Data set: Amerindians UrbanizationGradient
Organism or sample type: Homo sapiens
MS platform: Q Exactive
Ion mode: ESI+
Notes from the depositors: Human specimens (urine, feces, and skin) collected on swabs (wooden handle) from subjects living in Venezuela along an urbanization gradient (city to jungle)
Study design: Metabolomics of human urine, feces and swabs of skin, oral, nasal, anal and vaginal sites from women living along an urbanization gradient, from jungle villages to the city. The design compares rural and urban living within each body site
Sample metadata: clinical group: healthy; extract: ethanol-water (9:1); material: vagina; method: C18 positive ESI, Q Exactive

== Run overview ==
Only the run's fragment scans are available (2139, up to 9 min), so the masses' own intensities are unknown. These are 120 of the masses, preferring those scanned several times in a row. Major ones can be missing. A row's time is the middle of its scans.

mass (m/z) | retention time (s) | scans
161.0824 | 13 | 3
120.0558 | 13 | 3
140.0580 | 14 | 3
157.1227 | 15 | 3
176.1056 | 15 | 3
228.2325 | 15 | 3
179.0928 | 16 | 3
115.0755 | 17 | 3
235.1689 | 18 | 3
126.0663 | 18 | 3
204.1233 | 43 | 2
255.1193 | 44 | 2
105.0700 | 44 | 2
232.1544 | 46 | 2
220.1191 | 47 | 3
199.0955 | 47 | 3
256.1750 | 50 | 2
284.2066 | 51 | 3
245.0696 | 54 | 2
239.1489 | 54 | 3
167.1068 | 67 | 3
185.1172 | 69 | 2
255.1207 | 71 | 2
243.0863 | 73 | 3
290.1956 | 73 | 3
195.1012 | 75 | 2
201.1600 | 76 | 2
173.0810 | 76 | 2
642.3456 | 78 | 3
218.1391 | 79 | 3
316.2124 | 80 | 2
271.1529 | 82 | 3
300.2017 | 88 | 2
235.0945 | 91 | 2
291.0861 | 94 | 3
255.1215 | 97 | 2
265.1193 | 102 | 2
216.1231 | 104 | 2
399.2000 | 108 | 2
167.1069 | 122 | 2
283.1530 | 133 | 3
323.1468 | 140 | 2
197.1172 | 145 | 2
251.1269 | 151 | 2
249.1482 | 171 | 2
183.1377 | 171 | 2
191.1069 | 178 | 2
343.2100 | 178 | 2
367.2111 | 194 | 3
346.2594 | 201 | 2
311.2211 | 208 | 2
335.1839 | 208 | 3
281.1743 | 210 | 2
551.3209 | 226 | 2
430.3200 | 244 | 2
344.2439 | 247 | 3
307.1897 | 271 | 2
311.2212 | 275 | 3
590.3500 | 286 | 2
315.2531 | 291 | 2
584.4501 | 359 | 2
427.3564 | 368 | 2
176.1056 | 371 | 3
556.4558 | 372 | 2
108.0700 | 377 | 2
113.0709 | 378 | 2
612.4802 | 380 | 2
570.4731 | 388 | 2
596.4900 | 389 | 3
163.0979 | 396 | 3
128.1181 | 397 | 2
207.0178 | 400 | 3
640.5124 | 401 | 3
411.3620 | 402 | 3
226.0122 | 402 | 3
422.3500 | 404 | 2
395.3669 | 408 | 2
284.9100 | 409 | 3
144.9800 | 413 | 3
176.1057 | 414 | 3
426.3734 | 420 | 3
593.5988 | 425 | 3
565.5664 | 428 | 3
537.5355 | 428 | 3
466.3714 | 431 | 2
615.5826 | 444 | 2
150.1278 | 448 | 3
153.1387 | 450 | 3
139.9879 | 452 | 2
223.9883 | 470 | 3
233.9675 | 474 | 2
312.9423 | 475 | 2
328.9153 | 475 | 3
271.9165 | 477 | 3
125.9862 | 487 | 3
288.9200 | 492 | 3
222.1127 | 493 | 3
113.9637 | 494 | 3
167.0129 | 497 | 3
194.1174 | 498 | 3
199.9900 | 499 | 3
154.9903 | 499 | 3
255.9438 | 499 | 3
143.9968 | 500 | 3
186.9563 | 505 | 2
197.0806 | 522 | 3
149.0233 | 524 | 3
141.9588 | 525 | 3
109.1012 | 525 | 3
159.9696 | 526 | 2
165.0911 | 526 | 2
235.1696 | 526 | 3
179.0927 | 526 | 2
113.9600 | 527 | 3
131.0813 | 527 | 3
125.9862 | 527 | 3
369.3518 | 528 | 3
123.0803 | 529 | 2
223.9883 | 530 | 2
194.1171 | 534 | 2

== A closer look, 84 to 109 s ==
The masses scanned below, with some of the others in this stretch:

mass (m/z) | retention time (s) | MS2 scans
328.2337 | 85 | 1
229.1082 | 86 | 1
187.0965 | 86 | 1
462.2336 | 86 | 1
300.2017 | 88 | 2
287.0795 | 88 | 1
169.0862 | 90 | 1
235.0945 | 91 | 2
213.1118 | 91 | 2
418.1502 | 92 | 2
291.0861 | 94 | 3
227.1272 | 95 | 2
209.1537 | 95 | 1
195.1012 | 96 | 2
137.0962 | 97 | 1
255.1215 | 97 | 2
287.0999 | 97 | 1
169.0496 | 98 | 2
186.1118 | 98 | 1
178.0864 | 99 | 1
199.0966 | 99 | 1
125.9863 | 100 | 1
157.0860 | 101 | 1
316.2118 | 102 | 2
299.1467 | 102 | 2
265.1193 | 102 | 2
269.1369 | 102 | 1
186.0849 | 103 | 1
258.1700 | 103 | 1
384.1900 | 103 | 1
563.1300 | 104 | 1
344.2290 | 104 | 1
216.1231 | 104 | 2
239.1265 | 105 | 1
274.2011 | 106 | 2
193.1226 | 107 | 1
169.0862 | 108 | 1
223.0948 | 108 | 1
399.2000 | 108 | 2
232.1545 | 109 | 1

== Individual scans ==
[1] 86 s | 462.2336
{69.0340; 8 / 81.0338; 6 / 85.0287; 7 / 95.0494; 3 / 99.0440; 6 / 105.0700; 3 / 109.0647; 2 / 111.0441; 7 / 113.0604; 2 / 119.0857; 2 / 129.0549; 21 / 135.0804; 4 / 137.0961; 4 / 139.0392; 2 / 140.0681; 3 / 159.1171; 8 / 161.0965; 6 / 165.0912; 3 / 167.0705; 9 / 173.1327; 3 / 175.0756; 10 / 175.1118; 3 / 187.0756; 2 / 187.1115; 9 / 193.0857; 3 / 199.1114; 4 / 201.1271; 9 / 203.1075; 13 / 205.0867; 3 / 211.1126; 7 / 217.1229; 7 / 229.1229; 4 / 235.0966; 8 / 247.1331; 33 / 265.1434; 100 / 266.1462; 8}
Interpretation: [M+NH4]+ of C21H32O10; a weak lead is dihydrophaseic acid 4-O-glucoside, CC(C=CC1(O)C2(C)COC1(C)CC(OC1OC(CO)C(O)C(O)C1O)C2)=CC(=O)O or something close to it. Estimated probability 0.67. Class: Prenol lipids.
Possible structures for C21H32O10 [M+NH4]+ (probability):
0.29 dihydrophaseic acid 4-O-glucoside, CC(C=CC1(O)C2(C)COC1(C)CC(OC1OC(CO)C(O)C(O)C1O)C2)=CC(=O)O
0.71 something else
Peaks:
265.1434: C15H21O4+
247.1331: C15H19O3+
235.0966: C13H15O4+
217.1229: C14H17O2+
211.1126: C15H15O+
203.1075: C13H15O2+
201.1271: C14H17O+
187.1115: C13H15O+
175.0756: C11H11O2+
167.0705: C9H11O3+
161.0965: C11H13O+
159.1171: C12H15+
129.0549: C6H9O3+
111.0441: C6H7O2+
99.0440: C5H7O2+
85.0287: C4H5O2+
81.0338: C5H5O+
69.0340: C4H5O+

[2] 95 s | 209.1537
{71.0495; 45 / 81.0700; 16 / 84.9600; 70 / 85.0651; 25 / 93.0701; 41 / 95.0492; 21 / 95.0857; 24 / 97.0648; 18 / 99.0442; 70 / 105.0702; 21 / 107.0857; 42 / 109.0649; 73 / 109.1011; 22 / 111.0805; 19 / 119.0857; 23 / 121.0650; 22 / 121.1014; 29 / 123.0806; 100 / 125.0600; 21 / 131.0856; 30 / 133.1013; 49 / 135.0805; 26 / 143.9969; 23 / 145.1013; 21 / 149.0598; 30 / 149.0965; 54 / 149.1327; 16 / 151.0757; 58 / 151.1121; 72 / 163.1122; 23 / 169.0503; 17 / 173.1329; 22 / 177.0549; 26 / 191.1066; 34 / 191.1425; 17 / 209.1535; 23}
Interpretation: Likely formula C13H20O2 ([M+H]+, ion C13H21O2+). Estimated probability 0.85.
Peaks:
209.1535: precursor
191.1425: C13H19O+
173.1329: C13H17+
163.1122: C11H15O+
151.1121: C10H15O+
151.0757: C9H11O2+
149.1327: C11H17+
149.0965: C10H13O+
145.1013: C11H13+
131.0856: C10H11+
125.0600: C7H9O2+
121.0650: C8H9O+
119.0857: C9H11+
111.0805: C7H11O+
109.1011: C8H13+
109.0649: C7H9O+
107.0857: C8H11+
105.0702: C8H9+
99.0442: C5H7O2+
97.0648: C6H9O+
95.0857: C7H11+
95.0492: C6H7O+
93.0701: C7H9+
85.0651: C5H9O+
81.0700: C6H9+
71.0495: C4H7O+

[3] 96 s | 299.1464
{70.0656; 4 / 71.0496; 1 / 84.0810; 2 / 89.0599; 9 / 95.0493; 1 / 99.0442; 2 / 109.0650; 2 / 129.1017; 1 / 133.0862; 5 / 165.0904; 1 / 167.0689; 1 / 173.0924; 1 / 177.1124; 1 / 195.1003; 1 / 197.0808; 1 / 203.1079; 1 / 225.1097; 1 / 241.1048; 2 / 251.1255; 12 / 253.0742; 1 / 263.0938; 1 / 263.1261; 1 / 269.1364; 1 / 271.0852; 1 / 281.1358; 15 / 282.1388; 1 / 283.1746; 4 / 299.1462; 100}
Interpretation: Mass differences fit H2O to 281.1358. Fragments with one fitting formula: 89.0599 C4H9O2+, 84.0810 C5H10N+, 70.0656 C4H8N+. Often a marker: 89.0599 (polyethylene glycol unit), 70.0656 (proline immonium); isomers are possible.

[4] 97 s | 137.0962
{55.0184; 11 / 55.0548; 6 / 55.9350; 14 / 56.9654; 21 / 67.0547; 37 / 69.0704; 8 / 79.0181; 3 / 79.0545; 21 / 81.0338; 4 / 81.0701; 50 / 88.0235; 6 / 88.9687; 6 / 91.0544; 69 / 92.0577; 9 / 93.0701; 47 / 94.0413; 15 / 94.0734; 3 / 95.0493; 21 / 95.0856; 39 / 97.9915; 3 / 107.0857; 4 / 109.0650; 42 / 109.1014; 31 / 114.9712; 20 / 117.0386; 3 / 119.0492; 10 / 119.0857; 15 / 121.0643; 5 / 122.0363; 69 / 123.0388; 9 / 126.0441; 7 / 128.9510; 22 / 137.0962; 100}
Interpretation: The ion is C9H13O+. Estimated probability 1.00.
Peaks:
137.0962: precursor
121.0643: C8H9O+
119.0857: C9H11+
109.1014: C8H13+
109.0650: C7H9O+
107.0857: C8H11+
95.0856: C7H11+
95.0493: C6H7O+
94.0413: C6H6O+•
93.0701: C7H9+
91.0544: C7H7+
81.0701: C6H9+
81.0338: C5H5O+
79.0545: C6H7+
79.0181: C5H3O+
69.0704: C5H9+
67.0547: C5H7+
55.0548: C4H7+
55.0184: C3H3O+

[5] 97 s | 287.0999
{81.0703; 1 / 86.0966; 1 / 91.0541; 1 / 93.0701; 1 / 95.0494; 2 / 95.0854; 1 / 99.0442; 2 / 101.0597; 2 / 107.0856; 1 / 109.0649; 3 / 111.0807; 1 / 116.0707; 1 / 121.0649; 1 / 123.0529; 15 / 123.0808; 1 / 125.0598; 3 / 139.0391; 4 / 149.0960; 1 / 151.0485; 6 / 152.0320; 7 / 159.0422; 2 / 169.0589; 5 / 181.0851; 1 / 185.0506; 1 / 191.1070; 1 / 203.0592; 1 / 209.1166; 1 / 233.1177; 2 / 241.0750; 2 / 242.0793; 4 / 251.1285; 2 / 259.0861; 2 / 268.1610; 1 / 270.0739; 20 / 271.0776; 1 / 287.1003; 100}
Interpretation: [M+Na]+ of C13H16N2O4, probably Phenylacetylglutamine, NC(=O)CCC(NC(=O)Cc1ccccc1)C(=O)O. Estimated probability 0.89. Class: Carboxylic acids and derivatives.
Possible structures for C13H16N2O4 [M+Na]+ (probability):
0.89 Phenylacetylglutamine, NC(=O)CCC(NC(=O)Cc1ccccc1)C(=O)O
0.11 something else
Peaks:
287.1003: precursor
270.0739: C13H13NNaO4+
242.0793: C12H13NNaO3+
169.0589: C5H10N2NaO3+
159.0422: C8H8NaO2+
152.0320: C5H7NNaO3+
151.0485: C5H8N2NaO2+
139.0391: C7H7O3+
123.0529: C4H8N2NaO+
121.0649: C8H9O+ from *C(=O)Cc1ccccc1
116.0707: C5H10NO2+
111.0807: C7H11O+
109.0649: C7H9O+
107.0856: C8H11+
101.0597: C5H9O2+
99.0442: C5H7O2+
95.0854: C7H11+
95.0494: C6H7O+
91.0541: C7H7+ benzyl/tropylium
86.0966: C5H12N+

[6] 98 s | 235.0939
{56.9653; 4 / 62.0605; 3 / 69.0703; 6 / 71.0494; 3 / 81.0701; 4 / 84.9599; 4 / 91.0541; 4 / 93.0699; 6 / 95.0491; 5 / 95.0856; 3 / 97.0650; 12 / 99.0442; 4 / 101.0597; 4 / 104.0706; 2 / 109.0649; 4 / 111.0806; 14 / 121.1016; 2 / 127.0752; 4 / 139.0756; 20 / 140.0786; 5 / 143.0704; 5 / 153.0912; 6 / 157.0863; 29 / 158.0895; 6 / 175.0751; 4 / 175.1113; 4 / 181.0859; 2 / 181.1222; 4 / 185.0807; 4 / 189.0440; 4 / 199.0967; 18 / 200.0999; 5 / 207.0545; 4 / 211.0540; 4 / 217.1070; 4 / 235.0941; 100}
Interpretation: Tentative composition C11H16NaO4+. Estimated probability 0.59.
Peaks:
235.0941: precursor
199.0967: C10H15O4+
185.0807: C9H13O4+
181.0859: C10H13O3+
175.0751: C11H11O2+
157.0863: C8H13O3+
153.0912: C9H13O2+
143.0704: C7H11O3+
139.0756: C8H11O2+
127.0752: C7H11O2+
111.0806: C7H11O+
109.0649: C7H9O+
101.0597: C5H9O2+
99.0442: C5H7O2+
97.0650: C6H9O+
95.0856: C7H11+
95.0491: C6H7O+
93.0699: C7H9+
91.0541: C7H7+
81.0701: C6H9+
71.0494: C4H7O+
69.0703: C5H9+

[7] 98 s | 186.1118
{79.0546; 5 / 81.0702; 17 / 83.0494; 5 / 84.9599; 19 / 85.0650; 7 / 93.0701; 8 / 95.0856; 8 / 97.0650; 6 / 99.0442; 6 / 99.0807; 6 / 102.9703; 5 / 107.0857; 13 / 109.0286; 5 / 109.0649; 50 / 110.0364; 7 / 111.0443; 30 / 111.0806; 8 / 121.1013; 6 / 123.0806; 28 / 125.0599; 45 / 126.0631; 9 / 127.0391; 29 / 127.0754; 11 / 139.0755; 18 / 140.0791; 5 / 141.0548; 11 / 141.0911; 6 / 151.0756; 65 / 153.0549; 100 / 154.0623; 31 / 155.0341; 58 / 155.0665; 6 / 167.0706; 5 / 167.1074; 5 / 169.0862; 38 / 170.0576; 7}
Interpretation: Likely formula C9H12O3 ([M+NH4]+, ion C9H16NO3+). Estimated probability 0.75.
Possible structures for C9H12O3 [M+NH4]+ (probability):
0.06 1,2,3-trimethoxybenzene, COc1cccc(OC)c1OC
0.04 1,2,4-Trimethoxybenzene, COc1ccc(OC)c(OC)c1
0.90 something else
Peaks:
169.0862: C9H13O3+
154.0623: C8H10O3+•
151.0756: C9H11O2+
141.0911: C8H13O2+
141.0548: C7H9O3+
139.0755: C8H11O2+
127.0754: C7H11O2+
127.0391: C6H7O3+
125.0599: C7H9O2+
111.0806: C7H11O+
111.0443: C6H7O2+
109.0649: C7H9O+
109.0286: C6H5O2+
107.0857: C8H11+
99.0807: C6H11O+
99.0442: C5H7O2+
97.0650: C6H9O+
95.0856: C7H11+
93.0701: C7H9+
85.0650: C5H9O+
83.0494: C5H7O+
81.0702: C6H9+
79.0546: C6H7+

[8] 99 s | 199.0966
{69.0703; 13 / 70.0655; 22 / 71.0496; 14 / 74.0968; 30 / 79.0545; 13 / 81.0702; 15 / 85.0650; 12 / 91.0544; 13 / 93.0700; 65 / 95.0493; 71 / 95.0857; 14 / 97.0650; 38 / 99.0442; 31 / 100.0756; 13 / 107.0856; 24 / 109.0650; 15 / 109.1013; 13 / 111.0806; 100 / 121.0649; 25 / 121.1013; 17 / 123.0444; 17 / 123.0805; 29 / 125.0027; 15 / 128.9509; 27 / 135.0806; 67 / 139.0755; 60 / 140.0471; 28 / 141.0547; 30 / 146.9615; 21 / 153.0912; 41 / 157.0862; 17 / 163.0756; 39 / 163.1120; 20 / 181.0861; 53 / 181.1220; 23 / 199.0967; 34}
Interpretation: Mass differences fit H2O to 181.0861, 2 H2O to 163.0756, CH2O2 to 153.0912, C2H4O2 to 139.0755. Fragments with one fitting formula: 109.1013 C8H13+, 107.0856 C8H11+, 95.0857 C7H11+, 93.0700 C7H9+, 91.0544 C7H7+, 81.0702 C6H9+, 79.0545 C6H7+, 71.0496 C4H7O+, 70.0655 C4H8N+, 69.0703 C5H9+. Often a marker: 70.0655 (proline immonium); isomers are possible.

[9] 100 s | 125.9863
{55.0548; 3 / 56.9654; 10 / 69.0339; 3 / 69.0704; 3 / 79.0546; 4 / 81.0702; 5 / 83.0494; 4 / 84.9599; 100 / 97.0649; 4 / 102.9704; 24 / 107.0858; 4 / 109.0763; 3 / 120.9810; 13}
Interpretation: Reads as calcium adduct ion (CaC3H4NO2+). Estimated probability 0.65.

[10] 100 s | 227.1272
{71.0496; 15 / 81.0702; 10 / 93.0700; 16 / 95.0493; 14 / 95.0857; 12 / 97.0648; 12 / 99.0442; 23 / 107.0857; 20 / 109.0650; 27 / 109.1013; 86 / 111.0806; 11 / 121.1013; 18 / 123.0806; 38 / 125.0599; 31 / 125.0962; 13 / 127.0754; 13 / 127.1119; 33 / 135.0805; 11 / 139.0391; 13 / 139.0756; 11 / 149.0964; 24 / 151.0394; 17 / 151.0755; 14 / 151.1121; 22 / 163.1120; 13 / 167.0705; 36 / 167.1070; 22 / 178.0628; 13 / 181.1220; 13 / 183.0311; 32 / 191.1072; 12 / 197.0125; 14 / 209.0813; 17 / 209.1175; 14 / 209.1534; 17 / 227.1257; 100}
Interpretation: Mass differences fit H2O to 209.1175, CH2O2 to 181.1220, C2H4O2 to 167.1070, CH2O2 + H2O to 163.1120. Candidate ion formulas, none certain: C12H19O4+ 0.87. Under C12H19O4+: assigned ions: 209.1175 C12H17O3+, 191.1072 C12H15O2+, 181.1220 C11H17O2+, 167.1070 C10H15O2+, 167.0705 C9H11O3+, 163.1120 C11H15O+, 151.1121 C10H15O+, 151.0755 C9H11O2+, 149.0964 C10H13O+, 139.0756 C8H11O2+, 139.0391 C7H7O3+, 127.1119 C8H15O+, 127.0754 C7H11O2+, 125.0599 C7H9O2+, 111.0806 C7H11O+, 109.1013 C8H13+, 109.0650 C7H9O+, 107.0857 C8H11+, 99.0442 C5H7O2+, 97.0648 C6H9O+, 95.0857 C7H11+, 95.0493 C6H7O+, 93.0700 C7H9+, 81.0702 C6H9+, 71.0496 C4H7O+.

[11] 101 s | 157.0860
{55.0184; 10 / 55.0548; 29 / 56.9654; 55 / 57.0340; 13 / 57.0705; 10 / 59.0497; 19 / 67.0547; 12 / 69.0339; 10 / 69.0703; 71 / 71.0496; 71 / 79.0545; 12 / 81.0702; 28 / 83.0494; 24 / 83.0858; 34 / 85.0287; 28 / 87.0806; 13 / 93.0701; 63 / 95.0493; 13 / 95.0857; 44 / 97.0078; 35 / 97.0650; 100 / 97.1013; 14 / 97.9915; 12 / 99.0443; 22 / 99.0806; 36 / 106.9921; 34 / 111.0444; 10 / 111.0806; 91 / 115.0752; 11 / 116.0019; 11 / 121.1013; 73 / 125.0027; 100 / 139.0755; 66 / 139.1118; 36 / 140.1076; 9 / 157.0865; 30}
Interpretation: Likely formula C8H12O3 ([M+H]+, ion C8H13O3+). Estimated probability 0.92.
Peaks:
157.0865: precursor
139.0755: C8H11O2+
115.0752: C6H11O2+
111.0806: C7H11O+
111.0444: C6H7O2+
99.0806: C6H11O+
99.0443: C5H7O2+
97.0650: C6H9O+
95.0857: C7H11+
95.0493: C6H7O+
93.0701: C7H9+
87.0806: C5H11O+
85.0287: C4H5O2+
83.0858: C6H11+
83.0494: C5H7O+
81.0702: C6H9+
79.0545: C6H7+
71.0496: C4H7O+
69.0703: C5H9+
69.0339: C4H5O+
67.0547: C5H7+
59.0497: C3H7O+
57.0705: C4H9+
57.0340: C3H5O+
55.0548: C4H7+
55.0184: C3H3O+

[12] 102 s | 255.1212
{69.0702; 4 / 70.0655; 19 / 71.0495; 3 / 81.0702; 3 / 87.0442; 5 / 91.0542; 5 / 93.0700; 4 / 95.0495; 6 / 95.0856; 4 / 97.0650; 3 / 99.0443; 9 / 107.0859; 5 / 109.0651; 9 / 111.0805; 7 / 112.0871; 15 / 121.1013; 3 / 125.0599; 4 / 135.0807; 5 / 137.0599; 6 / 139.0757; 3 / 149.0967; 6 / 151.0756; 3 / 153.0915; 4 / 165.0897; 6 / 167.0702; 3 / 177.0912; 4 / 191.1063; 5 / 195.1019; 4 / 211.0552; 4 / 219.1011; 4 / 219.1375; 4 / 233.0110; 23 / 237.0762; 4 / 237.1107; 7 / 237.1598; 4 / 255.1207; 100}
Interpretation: Mass differences fit H2O to 237.1107, 2 H2O to 219.1011, CH2O2 + H2O to 191.1063. Fragments with one fitting formula: 107.0859 C8H11+, 95.0856 C7H11+, 93.0700 C7H9+, 91.0542 C7H7+, 87.0442 C4H7O2+, 81.0702 C6H9+, 70.0655 C4H8N+, 69.0702 C5H9+. Often a marker: 91.0542 (benzyl or tropylium), 70.0655 (proline immonium); isomers are possible.

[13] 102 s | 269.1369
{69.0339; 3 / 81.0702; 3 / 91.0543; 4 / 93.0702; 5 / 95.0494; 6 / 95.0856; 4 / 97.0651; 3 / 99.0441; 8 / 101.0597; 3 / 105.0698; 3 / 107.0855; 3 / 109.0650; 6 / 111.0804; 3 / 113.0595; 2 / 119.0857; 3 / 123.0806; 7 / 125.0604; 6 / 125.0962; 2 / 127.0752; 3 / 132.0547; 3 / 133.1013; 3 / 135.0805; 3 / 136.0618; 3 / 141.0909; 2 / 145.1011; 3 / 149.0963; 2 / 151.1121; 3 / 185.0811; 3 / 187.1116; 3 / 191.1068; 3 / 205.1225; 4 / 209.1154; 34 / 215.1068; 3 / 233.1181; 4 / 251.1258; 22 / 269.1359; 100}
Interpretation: Mass differences fit H2O to 251.1258, C2H4O2 to 209.1154. Fragments with one fitting formula: 145.1011 C11H13+, 119.0857 C9H11+, 107.0855 C8H11+, 105.0698 C8H9+, 95.0856 C7H11+, 93.0702 C7H9+, 91.0543 C7H7+, 81.0702 C6H9+, 69.0339 C4H5O+.

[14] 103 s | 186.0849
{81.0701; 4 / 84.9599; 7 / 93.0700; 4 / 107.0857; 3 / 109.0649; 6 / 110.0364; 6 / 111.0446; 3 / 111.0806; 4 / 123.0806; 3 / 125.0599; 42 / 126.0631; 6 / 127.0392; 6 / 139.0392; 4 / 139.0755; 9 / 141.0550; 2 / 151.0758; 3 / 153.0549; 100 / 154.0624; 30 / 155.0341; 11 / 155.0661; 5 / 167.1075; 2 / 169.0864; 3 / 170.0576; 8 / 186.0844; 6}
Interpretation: Likely formula C9H12O4 ([M+H]+, ion C9H13O4+). What was isolated is the M+1 isotope of that ion. Estimated probability 0.92.

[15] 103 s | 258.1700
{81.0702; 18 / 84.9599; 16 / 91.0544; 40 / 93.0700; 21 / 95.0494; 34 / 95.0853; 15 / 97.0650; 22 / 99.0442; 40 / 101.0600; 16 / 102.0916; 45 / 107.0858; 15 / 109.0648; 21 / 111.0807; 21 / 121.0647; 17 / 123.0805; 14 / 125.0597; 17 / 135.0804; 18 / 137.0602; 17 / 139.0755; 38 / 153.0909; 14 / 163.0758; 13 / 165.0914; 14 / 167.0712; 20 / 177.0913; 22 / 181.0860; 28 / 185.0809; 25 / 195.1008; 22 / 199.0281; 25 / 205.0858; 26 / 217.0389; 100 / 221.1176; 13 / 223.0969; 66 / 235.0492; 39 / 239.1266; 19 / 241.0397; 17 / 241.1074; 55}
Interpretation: The ion is C13H24NO4+. Estimated probability 0.92.
Peaks:
195.1008: C11H15O3+
185.0809: C9H13O4+
181.0860: C10H13O3+
177.0913: C11H13O2+
165.0914: C10H13O2+
163.0758: C10H11O2+
153.0909: C9H13O2+
139.0755: C8H11O2+
137.0602: C8H9O2+
125.0597: C7H9O2+
121.0647: C8H9O+
111.0807: C7H11O+
109.0648: C7H9O+
107.0858: C8H11+
101.0600: C5H9O2+
99.0442: C5H7O2+
97.0650: C6H9O+
95.0853: C7H11+
95.0494: C6H7O+
93.0700: C7H9+
91.0544: C7H7+
81.0702: C6H9+

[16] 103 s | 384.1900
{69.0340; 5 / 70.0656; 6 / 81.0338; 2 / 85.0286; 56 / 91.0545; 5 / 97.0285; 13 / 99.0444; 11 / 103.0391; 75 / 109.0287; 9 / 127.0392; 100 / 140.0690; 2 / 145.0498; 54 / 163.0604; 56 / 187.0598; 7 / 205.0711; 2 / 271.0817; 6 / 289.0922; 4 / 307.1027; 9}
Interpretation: Fragments with one fitting formula: 103.0391 C4H7O3+, 85.0286 C4H5O2+, 70.0656 C4H8N+, 69.0340 C4H5O+.

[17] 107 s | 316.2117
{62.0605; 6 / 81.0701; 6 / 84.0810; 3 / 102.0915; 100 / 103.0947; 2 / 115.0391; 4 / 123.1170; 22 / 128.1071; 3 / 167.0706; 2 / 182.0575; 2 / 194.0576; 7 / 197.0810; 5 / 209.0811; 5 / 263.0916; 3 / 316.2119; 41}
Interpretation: Likely formula C16H29NO5 ([M+H]+, ion C16H30NO5+). Estimated probability 0.89. Class: Fatty Acyls.
Possible structures for C16H29NO5 [M+H]+ (probability):
0.11 COC(=O)CCC(=O)OCCN1C(C)(C)CC(O)CC1(C)C
0.03 CC1(C)CC(OC(=O)CCCC(=O)O)CC(C)(C)N1CCO (in silico)
0.03 COC(=O)CCC(=O)OC1CC(C)(C)N(CCO)C(C)(C)C1 (in silico)
0.83 something else
Peaks:
316.2119: precursor
123.1170: C9H15+
115.0391: C5H7O3+
102.0915: C5H12NO+
81.0701: C6H9+
62.0605: C2H8NO+

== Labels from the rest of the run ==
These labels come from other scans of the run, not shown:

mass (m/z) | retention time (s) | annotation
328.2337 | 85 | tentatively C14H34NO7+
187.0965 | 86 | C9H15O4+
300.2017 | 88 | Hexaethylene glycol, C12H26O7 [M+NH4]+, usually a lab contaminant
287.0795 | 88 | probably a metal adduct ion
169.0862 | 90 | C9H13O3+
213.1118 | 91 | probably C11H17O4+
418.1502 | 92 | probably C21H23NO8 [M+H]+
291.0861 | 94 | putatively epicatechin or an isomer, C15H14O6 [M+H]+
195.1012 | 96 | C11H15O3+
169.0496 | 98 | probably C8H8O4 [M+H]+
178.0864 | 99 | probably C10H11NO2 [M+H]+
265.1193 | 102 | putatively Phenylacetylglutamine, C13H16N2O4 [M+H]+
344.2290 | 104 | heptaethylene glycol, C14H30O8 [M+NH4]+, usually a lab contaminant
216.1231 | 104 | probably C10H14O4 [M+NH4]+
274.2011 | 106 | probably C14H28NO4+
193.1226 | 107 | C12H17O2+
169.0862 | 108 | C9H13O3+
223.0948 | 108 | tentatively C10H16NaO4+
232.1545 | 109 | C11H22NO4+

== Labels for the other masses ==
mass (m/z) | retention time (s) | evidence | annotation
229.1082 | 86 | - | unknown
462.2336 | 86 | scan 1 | tentatively dihydrophaseic acid 4-O-glucoside or an isomer, C21H32O10 [M+NH4]+
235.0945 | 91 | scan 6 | tentatively C11H16NaO4+
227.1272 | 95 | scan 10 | unknown
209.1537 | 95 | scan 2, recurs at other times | probably C13H20O2 [M+H]+ (perhaps background, or a peak's tail)
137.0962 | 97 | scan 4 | C9H13O+
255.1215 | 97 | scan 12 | unknown
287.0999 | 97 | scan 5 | likely Phenylacetylglutamine, C13H16N2O4 [M+Na]+
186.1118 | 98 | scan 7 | probably C9H12O3 [M+NH4]+
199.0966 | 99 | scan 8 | unknown
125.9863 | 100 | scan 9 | probably a calcium adduct ion
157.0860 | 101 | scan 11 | probably C8H12O3 [M+H]+
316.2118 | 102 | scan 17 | probably C16H29NO5 [M+H]+
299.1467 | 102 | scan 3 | unknown
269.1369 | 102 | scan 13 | unknown
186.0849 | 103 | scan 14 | perhaps an isotope peak of C9H13O4+
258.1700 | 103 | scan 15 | C13H24NO4+
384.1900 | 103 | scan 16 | unknown
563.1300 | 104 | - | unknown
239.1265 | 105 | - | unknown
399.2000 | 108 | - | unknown